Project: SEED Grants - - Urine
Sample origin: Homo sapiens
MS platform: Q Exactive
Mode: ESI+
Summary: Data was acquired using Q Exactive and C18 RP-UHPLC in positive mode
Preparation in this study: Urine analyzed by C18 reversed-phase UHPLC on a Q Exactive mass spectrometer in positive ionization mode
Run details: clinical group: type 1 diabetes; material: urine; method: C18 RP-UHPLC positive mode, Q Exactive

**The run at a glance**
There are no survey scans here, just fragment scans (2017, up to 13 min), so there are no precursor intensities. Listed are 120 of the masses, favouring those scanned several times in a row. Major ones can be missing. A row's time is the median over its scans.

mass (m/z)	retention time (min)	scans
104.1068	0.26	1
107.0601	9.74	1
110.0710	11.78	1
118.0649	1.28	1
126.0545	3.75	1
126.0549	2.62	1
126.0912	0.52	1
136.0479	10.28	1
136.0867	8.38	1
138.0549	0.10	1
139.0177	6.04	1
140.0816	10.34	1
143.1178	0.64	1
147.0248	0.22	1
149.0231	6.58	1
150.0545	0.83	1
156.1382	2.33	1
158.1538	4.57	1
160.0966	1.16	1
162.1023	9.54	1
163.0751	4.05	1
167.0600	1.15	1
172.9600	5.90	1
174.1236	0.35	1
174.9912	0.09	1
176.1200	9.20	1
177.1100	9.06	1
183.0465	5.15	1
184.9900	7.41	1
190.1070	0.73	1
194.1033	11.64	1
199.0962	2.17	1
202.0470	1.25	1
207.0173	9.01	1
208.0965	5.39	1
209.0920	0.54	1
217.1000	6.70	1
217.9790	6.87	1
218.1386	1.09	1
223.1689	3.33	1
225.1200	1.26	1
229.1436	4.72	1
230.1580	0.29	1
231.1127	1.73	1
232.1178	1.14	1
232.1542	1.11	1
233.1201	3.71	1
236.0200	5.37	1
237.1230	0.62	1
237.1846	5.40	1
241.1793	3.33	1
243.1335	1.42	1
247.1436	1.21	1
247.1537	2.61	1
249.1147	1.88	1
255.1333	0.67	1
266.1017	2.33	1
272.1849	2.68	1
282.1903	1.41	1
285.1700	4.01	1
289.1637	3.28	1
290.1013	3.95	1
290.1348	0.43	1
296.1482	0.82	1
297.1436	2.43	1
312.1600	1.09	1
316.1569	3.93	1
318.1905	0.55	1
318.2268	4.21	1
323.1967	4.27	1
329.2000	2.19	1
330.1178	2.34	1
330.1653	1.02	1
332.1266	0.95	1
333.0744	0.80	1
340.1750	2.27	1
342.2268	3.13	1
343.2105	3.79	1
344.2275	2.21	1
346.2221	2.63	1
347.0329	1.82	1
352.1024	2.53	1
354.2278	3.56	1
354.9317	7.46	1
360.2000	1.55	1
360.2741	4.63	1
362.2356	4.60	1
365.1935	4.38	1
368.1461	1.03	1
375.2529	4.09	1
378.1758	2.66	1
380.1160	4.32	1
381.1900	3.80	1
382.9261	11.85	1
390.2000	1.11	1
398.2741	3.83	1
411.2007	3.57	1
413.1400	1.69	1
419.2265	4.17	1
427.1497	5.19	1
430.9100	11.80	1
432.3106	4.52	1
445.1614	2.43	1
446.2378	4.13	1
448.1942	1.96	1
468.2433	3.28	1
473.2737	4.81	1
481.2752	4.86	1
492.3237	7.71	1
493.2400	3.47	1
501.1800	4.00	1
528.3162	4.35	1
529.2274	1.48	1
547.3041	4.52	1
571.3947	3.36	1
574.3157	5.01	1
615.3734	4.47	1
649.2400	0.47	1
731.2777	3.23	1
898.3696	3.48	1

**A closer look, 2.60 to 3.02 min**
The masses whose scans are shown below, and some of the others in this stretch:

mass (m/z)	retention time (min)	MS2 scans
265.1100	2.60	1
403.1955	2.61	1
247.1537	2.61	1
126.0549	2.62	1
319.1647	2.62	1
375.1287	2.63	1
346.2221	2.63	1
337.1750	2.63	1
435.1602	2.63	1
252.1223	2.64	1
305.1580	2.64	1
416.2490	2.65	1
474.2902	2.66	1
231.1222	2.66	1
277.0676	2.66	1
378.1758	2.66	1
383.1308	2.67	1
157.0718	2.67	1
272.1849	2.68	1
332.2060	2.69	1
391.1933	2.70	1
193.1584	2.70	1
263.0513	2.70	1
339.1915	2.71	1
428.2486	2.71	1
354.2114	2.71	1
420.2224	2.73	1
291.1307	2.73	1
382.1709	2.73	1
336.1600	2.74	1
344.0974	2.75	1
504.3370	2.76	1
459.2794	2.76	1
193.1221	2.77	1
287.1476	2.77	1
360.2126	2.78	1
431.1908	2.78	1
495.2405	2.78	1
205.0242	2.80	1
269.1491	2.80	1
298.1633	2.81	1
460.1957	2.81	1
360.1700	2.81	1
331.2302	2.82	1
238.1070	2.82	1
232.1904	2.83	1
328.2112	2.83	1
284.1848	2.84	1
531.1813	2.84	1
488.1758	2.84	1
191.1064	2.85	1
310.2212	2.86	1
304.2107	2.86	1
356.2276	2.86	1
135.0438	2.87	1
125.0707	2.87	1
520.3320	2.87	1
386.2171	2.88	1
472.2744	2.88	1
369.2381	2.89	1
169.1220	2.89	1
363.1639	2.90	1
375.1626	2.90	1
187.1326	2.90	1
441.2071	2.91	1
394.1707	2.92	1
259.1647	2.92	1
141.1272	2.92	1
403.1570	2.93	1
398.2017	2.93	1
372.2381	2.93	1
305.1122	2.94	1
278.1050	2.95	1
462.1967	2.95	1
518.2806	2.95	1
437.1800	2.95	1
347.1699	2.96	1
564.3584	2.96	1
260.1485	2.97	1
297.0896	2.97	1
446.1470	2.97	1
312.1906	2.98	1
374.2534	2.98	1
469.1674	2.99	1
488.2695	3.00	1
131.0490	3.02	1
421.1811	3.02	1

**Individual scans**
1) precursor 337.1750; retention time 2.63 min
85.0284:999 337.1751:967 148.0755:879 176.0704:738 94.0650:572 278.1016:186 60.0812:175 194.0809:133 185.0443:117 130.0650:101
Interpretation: Likely formula C17H24N2O5 ([M+H]+, ion C17H25N2O5+). (p = 0.90).
Annotated peaks:
  337.1751 = precursor
  278.1016 = C14H16NO5+
  194.0809 = C10H12NO3+
  185.0443 = C8H9O5+
  176.0704 = C10H10NO2+
  148.0755 = C9H10NO+
  130.0650 = C9H8N+
  94.0650 = C6H8N+
  85.0284 = C4H5O2+
  60.0812 = C3H10N+
Ranked candidates for C17H24N2O5 [M+H]+:
  C[N+](C)(C)CC(CC(=O)[O-])OC(=O)CCC(=O)Nc1ccccc1 (in silico), p=22%
  not listed, p=78%

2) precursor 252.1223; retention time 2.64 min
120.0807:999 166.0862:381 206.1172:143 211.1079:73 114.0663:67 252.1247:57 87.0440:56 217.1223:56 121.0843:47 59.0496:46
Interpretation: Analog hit: Phe-C4:0 | CCCC(=O)NC(Cc1ccccc1)C(=O)O | [M+H]+ | delta +15.9949 | +O. That gives C13H17NO4 ([M+H]+). The link is tentative.
Annotated peaks:
  252.1247 = precursor
  206.1172 = C12H16NO2+
  166.0862 = C9H12NO2+
  120.0807 = C8H10N+
  87.0440 = C4H7O2+

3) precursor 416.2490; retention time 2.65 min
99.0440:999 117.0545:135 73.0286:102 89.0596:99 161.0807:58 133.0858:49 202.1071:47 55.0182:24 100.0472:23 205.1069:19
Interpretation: Likely formula C17H34O10 ([M+NH4]+, ion C17H38NO10+). (p = 0.90).
Annotated peaks:
  202.1071 = C9H16NO4+
  161.0807 = C7H13O4+
  133.0858 = C6H13O3+
  117.0545 = C5H9O3+
  99.0440 = C5H7O2+
  89.0596 = C4H9O2+
  73.0286 = C3H5O2+
Ranked candidates for C17H34O10 [M+NH4]+:
  O=C(O)CCOCCOCCOCCOCCOCCOCCOCCO, p=26%
  O=C(CCOCCOCCOCCOCCOCCOCCO)OCCO (in silico), p=5%
  O=C(CCOCCOCCOCCOCCO)OCCOCCOCCO (in silico), p=3%
  not listed, p=66%

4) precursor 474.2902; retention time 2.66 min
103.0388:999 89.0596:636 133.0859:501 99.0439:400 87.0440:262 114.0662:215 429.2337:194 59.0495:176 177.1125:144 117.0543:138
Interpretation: Likely formula C20H40O11 ([M+NH4]+, ion C20H44NO11+). (p = 0.93).
Annotated peaks:
  429.2337 = C18H37O11+
  177.1125 = C8H17O4+
  133.0859 = C6H13O3+
  117.0543 = C5H9O3+
  103.0388 = C4H7O3+
  99.0439 = C5H7O2+
  89.0596 = C4H9O2+
  87.0440 = C4H7O2+
  59.0495 = C3H7O+
Ranked candidates for C20H40O11 [M+NH4]+:
  CCOC(=O)COCCOCCOCCOCCOCCOCCOCCOCCO (in silico), p=19%
  not listed, p=81%

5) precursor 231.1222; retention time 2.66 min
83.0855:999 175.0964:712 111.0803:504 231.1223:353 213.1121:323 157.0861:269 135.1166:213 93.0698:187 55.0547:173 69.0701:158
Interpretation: Likely formula C11H18O5 ([M+H]+, ion C11H19O5+). (p = 0.85).
Annotated peaks:
  231.1223 = precursor
  213.1121 = C11H17O4+
  175.0964 = C8H15O4+
  157.0861 = C8H13O3+
  135.1166 = C10H15+
  111.0803 = C7H11O+
  93.0698 = C7H9+
  83.0855 = C6H11+
  69.0701 = C5H9+
  55.0547 = C4H7+
Ranked candidates for C11H18O5 [M+H]+:
  8-(oxiran-2-ylmethoxy)-8-oxooctanoic acid, O=C(O)CCCCCCC(=O)OCC1CO1, p=28%
  not listed, p=72%

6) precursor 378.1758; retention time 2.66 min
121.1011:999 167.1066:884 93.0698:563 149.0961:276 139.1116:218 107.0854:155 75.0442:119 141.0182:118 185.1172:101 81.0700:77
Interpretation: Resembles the [M+NH4]+ spectrum of [(2S,3R,4S,5S,6R)-3,4,5-trihydroxy-6-(hydroxymethyl)oxan-2-yl] (2E,6E)-8-hydroxy-2,6-dimethylocta-2,6-dienoate (CC(=CCO)CCC=C(C)C(=O)OC1OC(CO)C(O)C(O)C1O, m/z 364.1966); the precursor differs by +O -H2. So [M+NH4]+ of C16H24O9. Most simply CH2 oxidized to a carbonyl, position undetermined. The formula is firmer than the structure.
Annotated peaks:
  185.1172 = C10H17O3+
  167.1066 = C10H15O2+
  149.0961 = C10H13O+
  141.0182 = C6H5O4+
  139.1116 = C9H15O+
  121.1011 = C9H13+
  107.0854 = C8H11+
  93.0698 = C7H9+
  81.0700 = C6H9+
  75.0442 = C3H7O2+

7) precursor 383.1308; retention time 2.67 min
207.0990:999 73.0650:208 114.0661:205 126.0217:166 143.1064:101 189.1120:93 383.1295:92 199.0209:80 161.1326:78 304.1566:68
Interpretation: Comes out with scan 6, and the two masses fit one molecule, C16H24O9, as [M+NH4]+ there and [M+Na]+ here. The ion is then C16H24NaO9+.
Annotated peaks:
  383.1295 = precursor
  207.0990 = C10H16NaO3+
  199.0209 = C6H8NaO6+
  189.1120 = C9H17O4+
  161.1326 = C12H17+
  143.1064 = C8H15O2+
  73.0650 = C4H9O+
Ranked candidates for C16H24O9 [M+Na]+:
  CC(=CC1C(C(=O)OC2OC(C(=O)O)C(O)C(O)C2O)C1(C)C)CO, p=10%
  CC(=CCO)CCC=C(C)C(=O)OC1OC(C(=O)O)C(O)C(O)C1O (in silico), p=4%
  not listed, p=86%

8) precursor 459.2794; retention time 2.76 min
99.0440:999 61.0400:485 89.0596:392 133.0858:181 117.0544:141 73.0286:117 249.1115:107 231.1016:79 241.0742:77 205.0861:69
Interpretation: Tentatively decaethylene glycol, OCCOCCOCCOCCOCCOCCOCCOCCOCCOCCO (C20H42O11, [M+H]+). (p = 0.69). Likely class: Organooxygen compounds.
Annotated peaks:
  249.1115 = C14H17O4+
  231.1016 = C14H15O3+
  205.0861 = C12H13O3+
  133.0858 = C6H13O3+
  117.0544 = C5H9O3+
  99.0440 = C5H7O2+
  89.0596 = C4H9O2+
  73.0286 = C3H5O2+
Ranked candidates for C20H42O11 [M+H]+:
  decaethylene glycol, OCCOCCOCCOCCOCCOCCOCCOCCOCCOCCO, p=69%
  not listed, p=31%

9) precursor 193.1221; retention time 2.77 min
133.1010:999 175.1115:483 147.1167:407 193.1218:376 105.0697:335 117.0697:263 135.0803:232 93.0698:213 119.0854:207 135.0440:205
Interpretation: [M+H-H2O]+ of C12H18O3; probably Jasmonic acid, CCC=CCC1C(=O)CCC1CC(=O)O or a near isomer. (p = 0.77).
Annotated peaks:
  193.1218 = precursor
  175.1115 = C12H15O+
  147.1167 = C11H15+
  135.0803 = C9H11O+
  135.0440 = C8H7O2+
  133.1010 = C10H13+
  119.0854 = C9H11+
  117.0697 = C9H9+
  105.0697 = C8H9+
  93.0698 = C7H9+
Ranked candidates for C12H18O3 [M+H-H2O]+:
  Jasmonic acid, CCC=CCC1C(=O)CCC1CC(=O)O, p=44%
  not listed, p=56%

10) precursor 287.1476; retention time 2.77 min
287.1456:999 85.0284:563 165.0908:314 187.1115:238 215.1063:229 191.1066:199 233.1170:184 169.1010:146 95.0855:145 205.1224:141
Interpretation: Losses from the precursor: 3 H2O to 233.1170. By mass alone: 169.1010 C13H13+, 95.0855 C7H11+, 85.0284 C4H5O2+.

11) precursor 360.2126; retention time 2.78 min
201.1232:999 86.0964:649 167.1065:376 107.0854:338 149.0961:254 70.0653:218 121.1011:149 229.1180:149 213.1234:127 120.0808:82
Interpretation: Tentatively Asp-Ile-Ile, CCC(C)C(NC(=O)C(NC(=O)C(N)CC(=O)O)C(C)CC)C(=O)O or a related isomer (C16H29N3O6, [M+H]+). (p = 0.51).
Annotated peaks:
  229.1180 = C10H17N2O4+
  213.1234 = C10H17N2O3+
  201.1232 = C9H17N2O3+
  167.1065 = C10H15O2+
  149.0961 = C10H13O+
  121.1011 = C9H13+
  120.0808 = C8H10N+
  107.0854 = C8H11+
  86.0964 = C5H12N+
  70.0653 = C4H8N+

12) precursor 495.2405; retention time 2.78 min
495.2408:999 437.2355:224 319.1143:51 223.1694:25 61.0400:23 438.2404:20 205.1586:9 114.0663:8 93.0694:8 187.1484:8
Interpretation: Best ion formula, uncertain: C20H40NaO12+. A better scan would help confirm this. (p = 0.77).
Annotated peaks:
  495.2408 = precursor
  223.1694 = C14H23O2+
  205.1586 = C14H21O+

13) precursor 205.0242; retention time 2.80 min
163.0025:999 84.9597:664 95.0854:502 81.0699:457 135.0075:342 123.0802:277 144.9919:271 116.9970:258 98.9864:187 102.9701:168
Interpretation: Likely calcium adduct ion: CaC3H9N4O4+. (p = 0.82)

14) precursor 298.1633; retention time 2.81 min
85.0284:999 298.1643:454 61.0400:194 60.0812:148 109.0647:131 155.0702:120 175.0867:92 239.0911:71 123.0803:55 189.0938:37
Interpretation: Best ion formula, uncertain: C15H24NO5+. Another ion of the same compound would help confirm this. (p = 0.89).
Annotated peaks:
  298.1643 = precursor
  239.0911 = C12H15O5+
  155.0702 = C8H11O3+
  123.0803 = C8H11O+
  109.0647 = C7H9O+
  85.0284 = C4H5O2+
  60.0812 = C3H10N+

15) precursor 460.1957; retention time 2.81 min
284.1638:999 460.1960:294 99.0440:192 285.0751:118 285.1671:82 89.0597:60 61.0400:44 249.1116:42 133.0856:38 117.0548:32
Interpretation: Losses from the precursor: C6H8O6 to 284.1638. By mass alone: 99.0440 C5H7O2+, 89.0597 C4H9O2+.

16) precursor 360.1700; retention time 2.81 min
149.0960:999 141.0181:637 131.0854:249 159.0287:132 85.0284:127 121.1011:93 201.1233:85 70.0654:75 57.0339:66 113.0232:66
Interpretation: Best ion formula, uncertain: C22H22N3O2+. (p = 0.58).
Annotated peaks:
  149.0960 = C10H13O+
  131.0854 = C10H11+
  121.1011 = C9H13+
  85.0284 = C4H5O2+
  70.0654 = C4H8N+
  57.0339 = C3H5O+
Ranked candidates for C22H21N3O2 [M+H]+:
  CCc1ccc(OC(C)c2nc(-c3ccc(-n4cccc4)cc3)no2)cc1, p=31%
  not listed, p=69%

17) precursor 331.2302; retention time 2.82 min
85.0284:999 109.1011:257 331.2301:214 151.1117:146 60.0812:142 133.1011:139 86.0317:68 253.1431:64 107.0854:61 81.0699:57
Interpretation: Probably CAR 10:1;O, C17H31NO5, as [M+H]+. The selected precursor is its M+1 isotope peak. (p = 0.72)

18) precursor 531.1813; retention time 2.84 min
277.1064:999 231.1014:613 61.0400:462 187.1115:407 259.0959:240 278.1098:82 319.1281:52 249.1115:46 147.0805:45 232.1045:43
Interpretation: Candidate ion formulas, none certain: C22H31N2O13+, score 0.49.

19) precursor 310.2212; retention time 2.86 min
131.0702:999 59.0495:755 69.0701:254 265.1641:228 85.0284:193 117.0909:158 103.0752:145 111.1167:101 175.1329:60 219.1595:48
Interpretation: Likely formula C14H28O6 ([M+NH4]+, ion C14H32NO6+). (p = 0.83).
Annotated peaks:
  265.1641 = C12H25O6+
  219.1595 = C11H23O4+
  175.1329 = C9H19O3+
  131.0702 = C6H11O3+
  117.0909 = C6H13O2+
  111.1167 = C8H15+
  103.0752 = C5H11O2+
  85.0284 = C4H5O2+
  69.0701 = C5H9+
  59.0495 = C3H7O+

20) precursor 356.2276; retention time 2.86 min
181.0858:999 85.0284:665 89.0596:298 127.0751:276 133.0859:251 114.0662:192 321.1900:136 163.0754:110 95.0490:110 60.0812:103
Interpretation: Best ion formula, uncertain: C15H34NO8+. A better scan would help confirm this. (p = 0.73).
Annotated peaks:
  321.1900 = C15H29O7+
  181.0858 = C10H13O3+
  163.0754 = C10H11O2+
  133.0859 = C6H13O3+
  127.0751 = C7H11O2+
  95.0490 = C6H7O+
  89.0596 = C4H9O2+
  85.0284 = C4H5O2+

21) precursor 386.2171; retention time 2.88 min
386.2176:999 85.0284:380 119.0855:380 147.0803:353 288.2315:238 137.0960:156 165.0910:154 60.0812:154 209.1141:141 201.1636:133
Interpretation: Likely formula C19H31NO7 ([M+H]+, ion C19H32NO7+). (p = 0.88). Likely class: Fatty Acyls.
Annotated peaks:
  386.2176 = precursor
  201.1636 = C15H21+
  165.0910 = C10H13O2+
  147.0803 = C10H11O+
  137.0960 = C9H13O+
  119.0855 = C9H11+
  85.0284 = C4H5O2+
  60.0812 = C3H10N+

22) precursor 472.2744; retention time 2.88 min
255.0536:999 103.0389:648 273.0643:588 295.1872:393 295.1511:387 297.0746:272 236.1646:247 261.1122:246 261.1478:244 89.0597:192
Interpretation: Composition C20H42NO11+; not identified further. A better scan would help confirm this.

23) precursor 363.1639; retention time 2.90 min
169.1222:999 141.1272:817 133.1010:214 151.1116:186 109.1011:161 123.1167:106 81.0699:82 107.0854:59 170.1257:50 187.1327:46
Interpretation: Likely formula C16H26O9 ([M+H]+, ion C16H27O9+). (p = 0.86).
Annotated peaks:
  187.1327 = C10H19O3+
  169.1222 = C10H17O2+
  151.1116 = C10H15O+
  141.1272 = C9H17O+
  133.1010 = C10H13+
  123.1167 = C9H15+
  109.1011 = C8H13+
  107.0854 = C8H11+
  81.0699 = C6H9+

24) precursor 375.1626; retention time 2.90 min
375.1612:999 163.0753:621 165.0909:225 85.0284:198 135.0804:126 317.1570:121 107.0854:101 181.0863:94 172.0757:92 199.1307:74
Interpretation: Losses from the precursor: C6H8O6 to 199.1307. By mass alone: 135.0804 C9H11O+, 107.0854 C8H11+, 85.0284 C4H5O2+.

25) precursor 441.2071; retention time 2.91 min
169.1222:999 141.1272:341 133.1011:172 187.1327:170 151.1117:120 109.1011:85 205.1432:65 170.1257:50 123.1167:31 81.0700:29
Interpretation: Candidate ion formulas, none certain: C29H29O4+, score 0.09. By mass alone: 169.1222 C10H17O2+, 151.1117 C10H15O+, 133.1011 C10H13+, 109.1011 C8H13+.

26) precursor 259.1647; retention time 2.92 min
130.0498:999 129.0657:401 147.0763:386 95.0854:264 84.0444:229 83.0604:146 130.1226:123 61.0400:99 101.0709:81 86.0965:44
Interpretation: Tentatively 4-methylhexanoylglutamine, CCC(C)CCC(=O)NC(CCC(N)=O)C(=O)O or a related isomer (C12H22N2O4, [M+H]+). (p = 0.52). Likely class: Carboxylic acids and derivatives.
Annotated peaks:
  147.0763 = C5H11N2O3+
  130.1226 = C7H16NO+
  130.0498 = C5H8NO3+
  129.0657 = C5H9N2O2+
  101.0709 = C4H9N2O+
  95.0854 = C7H11+
  86.0965 = C5H12N+
  84.0444 = C4H6NO+
  83.0604 = C4H7N2+

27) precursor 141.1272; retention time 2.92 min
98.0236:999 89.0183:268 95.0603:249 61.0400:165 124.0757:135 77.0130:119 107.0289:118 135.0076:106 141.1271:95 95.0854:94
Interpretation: Likely formula C9H16O ([M+H]+, ion C9H17O+). Some main peaks are unassigned, so the spectrum may be mixed.

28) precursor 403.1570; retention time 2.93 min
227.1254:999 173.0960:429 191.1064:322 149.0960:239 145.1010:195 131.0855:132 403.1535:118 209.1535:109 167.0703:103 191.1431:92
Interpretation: Best ion formula, uncertain: C16H28NaO10+. (p = 0.56).
Annotated peaks:
  403.1535 = precursor
  227.1254 = C10H20NaO4+
  209.1535 = C13H21O2+
  191.1431 = C13H19O+
  191.1064 = C12H15O2+
  173.0960 = C12H13O+
  167.0703 = C9H11O3+
  149.0960 = C10H13O+
  145.1010 = C11H13+
  131.0855 = C10H11+

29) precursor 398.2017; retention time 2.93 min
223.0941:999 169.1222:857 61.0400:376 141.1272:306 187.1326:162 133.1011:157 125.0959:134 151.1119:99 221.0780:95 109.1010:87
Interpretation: Likely formula C16H28O10 ([M+NH4]+, ion C16H32NO10+). (p = 0.95).
Annotated peaks:
  187.1326 = C10H19O3+
  169.1222 = C10H17O2+
  151.1119 = C10H15O+
  141.1272 = C9H17O+
  133.1011 = C10H13+
  125.0959 = C8H13O+
  109.1010 = C8H13+

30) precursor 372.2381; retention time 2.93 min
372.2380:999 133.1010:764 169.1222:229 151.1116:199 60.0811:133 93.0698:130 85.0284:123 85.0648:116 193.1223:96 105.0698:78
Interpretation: Likely formula C19H33NO6 ([M+H]+, ion C19H34NO6+). A better scan would help confirm this. (p = 0.78).
Annotated peaks:
  372.2380 = precursor
  193.1223 = C12H17O2+
  169.1222 = C10H17O2+
  151.1116 = C10H15O+
  133.1010 = C10H13+
  105.0698 = C8H9+
  93.0698 = C7H9+
  85.0648 = C5H9O+
  85.0284 = C4H5O2+
  60.0811 = C3H10N+

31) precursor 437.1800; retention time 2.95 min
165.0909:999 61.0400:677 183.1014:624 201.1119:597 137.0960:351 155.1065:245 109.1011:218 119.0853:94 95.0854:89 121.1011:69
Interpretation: By mass alone: 155.1065 C9H15O2+, 137.0960 C9H13O+, 121.1011 C9H13+, 119.0853 C9H11+, 109.1011 C8H13+, 95.0854 C7H11+.

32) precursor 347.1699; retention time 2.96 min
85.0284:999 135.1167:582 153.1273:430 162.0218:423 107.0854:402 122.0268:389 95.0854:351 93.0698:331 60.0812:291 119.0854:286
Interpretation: Likely formula C16H26O8 ([M+H]+, ion C16H27O8+). (p = 0.82).
Annotated peaks:
  153.1273 = C10H17O+
  135.1167 = C10H15+
  119.0854 = C9H11+
  107.0854 = C8H11+
  95.0854 = C7H11+
  93.0698 = C7H9+
  85.0284 = C4H5O2+

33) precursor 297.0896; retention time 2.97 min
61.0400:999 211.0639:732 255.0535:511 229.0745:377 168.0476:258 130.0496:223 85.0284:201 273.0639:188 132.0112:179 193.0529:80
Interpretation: Losses from the precursor: C5H7NO3 to 168.0476. By mass alone: 130.0496 C5H8NO3+, 85.0284 C4H5O2+.

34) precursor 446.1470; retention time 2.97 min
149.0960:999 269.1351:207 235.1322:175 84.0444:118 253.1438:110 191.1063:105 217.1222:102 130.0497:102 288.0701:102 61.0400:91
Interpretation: Candidate ion formulas, none certain: C21H25N3O6P+, score 0.63; C22H25ClN3O5+, score 0.09. If right, neutral C21H24N3O6P, [M+H]+. Under C21H25N3O6P+: fragment formulas: 235.1322 C14H19O3+, 217.1222 C14H17O2+, 191.1063 C12H15O2+, 149.0960 C10H13O+, 130.0497 C5H8NO3+, 84.0444 C4H6NO+.

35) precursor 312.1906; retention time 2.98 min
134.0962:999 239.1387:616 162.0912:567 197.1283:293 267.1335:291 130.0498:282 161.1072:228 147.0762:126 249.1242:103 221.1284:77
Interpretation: Candidate ion formulas, none certain: C15H26N3O4+, score 0.44. Losses from the precursor: C2H7N to 267.1335. By mass alone: 161.1072 C10H13N2+, 147.0762 C5H11N2O3+, 134.0962 C9H12N+, 130.0498 C5H8NO3+.

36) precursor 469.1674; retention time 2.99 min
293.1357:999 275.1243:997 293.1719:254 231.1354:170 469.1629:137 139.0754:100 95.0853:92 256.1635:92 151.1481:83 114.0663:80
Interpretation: Best ion formula, uncertain: C20H30NaO11+. (p = 0.63).
Annotated peaks:
  469.1629 = precursor
  293.1719 = C15H26NaO4+
  293.1357 = C14H22NaO5+
  275.1243 = C14H20NaO4+
  231.1354 = C13H20NaO2+
  151.1481 = C11H19+
  139.0754 = C8H11O2+
  95.0853 = C7H11+

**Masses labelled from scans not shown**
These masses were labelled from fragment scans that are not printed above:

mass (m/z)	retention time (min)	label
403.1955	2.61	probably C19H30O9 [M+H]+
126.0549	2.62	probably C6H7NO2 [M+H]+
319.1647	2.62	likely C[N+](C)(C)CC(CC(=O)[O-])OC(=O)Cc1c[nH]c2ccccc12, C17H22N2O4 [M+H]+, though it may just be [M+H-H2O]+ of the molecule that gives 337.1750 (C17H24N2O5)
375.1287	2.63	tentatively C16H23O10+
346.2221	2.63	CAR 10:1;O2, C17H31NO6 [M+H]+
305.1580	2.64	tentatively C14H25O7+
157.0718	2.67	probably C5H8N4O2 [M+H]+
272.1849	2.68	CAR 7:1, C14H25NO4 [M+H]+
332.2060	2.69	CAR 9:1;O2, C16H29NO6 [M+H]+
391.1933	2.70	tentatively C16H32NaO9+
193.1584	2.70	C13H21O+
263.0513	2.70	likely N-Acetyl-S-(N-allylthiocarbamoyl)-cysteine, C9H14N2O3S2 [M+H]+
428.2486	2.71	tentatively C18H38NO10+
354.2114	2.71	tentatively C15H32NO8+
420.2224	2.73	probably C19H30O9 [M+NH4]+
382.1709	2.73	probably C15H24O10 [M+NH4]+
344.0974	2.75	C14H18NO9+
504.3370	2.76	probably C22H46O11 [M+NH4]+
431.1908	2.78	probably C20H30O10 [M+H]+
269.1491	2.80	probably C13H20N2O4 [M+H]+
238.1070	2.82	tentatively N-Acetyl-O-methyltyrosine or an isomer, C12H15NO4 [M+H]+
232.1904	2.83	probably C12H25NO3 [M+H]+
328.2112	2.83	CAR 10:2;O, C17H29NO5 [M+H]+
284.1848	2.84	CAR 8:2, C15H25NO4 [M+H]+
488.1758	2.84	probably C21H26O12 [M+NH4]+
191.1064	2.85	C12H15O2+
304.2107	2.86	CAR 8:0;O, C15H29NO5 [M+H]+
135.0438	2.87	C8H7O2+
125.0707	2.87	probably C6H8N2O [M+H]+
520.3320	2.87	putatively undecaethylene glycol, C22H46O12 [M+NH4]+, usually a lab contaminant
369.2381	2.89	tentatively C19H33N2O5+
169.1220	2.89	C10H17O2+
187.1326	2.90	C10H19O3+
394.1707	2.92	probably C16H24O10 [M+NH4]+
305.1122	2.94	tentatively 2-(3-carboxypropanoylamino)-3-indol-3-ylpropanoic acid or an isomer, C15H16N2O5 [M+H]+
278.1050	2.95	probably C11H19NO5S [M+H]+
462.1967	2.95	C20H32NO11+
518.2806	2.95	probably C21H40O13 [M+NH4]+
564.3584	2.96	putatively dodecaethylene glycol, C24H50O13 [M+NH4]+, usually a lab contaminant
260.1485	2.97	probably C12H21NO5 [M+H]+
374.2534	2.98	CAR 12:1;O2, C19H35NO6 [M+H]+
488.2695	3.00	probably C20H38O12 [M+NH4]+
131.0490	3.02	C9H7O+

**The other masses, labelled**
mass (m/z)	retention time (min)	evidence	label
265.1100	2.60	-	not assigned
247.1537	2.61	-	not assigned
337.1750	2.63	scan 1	probably C17H24N2O5 [M+H]+
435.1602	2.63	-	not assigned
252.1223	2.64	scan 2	probably C13H17NO4 [M+H]+
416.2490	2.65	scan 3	probably C17H34O10 [M+NH4]+
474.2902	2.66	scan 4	probably C20H40O11 [M+NH4]+
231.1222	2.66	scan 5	probably C11H18O5 [M+H]+
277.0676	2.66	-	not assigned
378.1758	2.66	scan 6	probably C16H24O9 [M+NH4]+
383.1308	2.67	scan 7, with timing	probably [M+Na]+ of the molecule that gives 378.1758 (C16H24O9)
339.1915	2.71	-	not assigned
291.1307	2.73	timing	probably [M+Na]+ of the molecule that gives 269.1491 (C13H20N2O4)
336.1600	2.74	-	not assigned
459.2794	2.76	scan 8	tentatively decaethylene glycol, C20H42O11 [M+H]+, usually a lab contaminant
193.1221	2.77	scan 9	likely Jasmonic acid or an isomer, C12H18O3 [M+H-H2O]+
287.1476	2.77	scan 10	not assigned
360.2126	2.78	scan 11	tentatively Asp-Ile-Ile or an isomer, C16H29N3O6 [M+H]+
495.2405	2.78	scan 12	tentatively C20H40NaO12+
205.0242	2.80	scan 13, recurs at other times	probably a calcium adduct ion (perhaps background, or a peak's tail)
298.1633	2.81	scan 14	tentatively C15H24NO5+
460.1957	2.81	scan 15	not assigned
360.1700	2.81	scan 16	tentatively C22H22N3O2+
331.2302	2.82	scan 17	perhaps an isotope peak of C17H32NO5+
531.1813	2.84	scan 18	not assigned
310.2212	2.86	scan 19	probably C14H28O6 [M+NH4]+
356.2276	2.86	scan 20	tentatively C15H34NO8+
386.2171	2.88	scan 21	probably C19H31NO7 [M+H]+
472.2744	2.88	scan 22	probably C20H42NO11+
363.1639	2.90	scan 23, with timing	probably [M+H-H2O]+ of the molecule that gives 398.2017 (C16H28O10)
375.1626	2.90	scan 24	not assigned
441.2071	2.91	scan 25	not assigned
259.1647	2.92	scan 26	tentatively 4-methylhexanoylglutamine or an isomer, C12H22N2O4 [M+H]+
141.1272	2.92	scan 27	probably C9H16O [M+H]+ (the spectrum may be mixed)
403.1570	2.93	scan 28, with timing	probably [M+Na]+ of the molecule that gives 398.2017 (C16H28O10)
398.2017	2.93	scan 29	probably C16H28O10 [M+NH4]+
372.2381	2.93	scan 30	probably C19H33NO6 [M+H]+
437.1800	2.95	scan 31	not assigned
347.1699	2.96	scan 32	probably C16H26O8 [M+H]+
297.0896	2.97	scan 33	not assigned
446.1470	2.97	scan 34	not assigned
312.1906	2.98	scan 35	not assigned
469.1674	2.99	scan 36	tentatively C20H30NaO11+
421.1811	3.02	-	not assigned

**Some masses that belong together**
- At 2.66 min, 2 masses probably come from one molecule, C16H24O9: 378.1758 [M+NH4]+ and 383.1308 [M+Na]+.
- At 2.80 min, 2 masses probably come from one molecule, C13H20N2O4: 269.1491 [M+H]+ and 291.1307 [M+Na]+.
- At 2.93 min, 3 masses probably come from one molecule, C16H28O10: 398.2017 [M+NH4]+, 403.1570 [M+Na]+ and 363.1639 [M+H-H2O]+.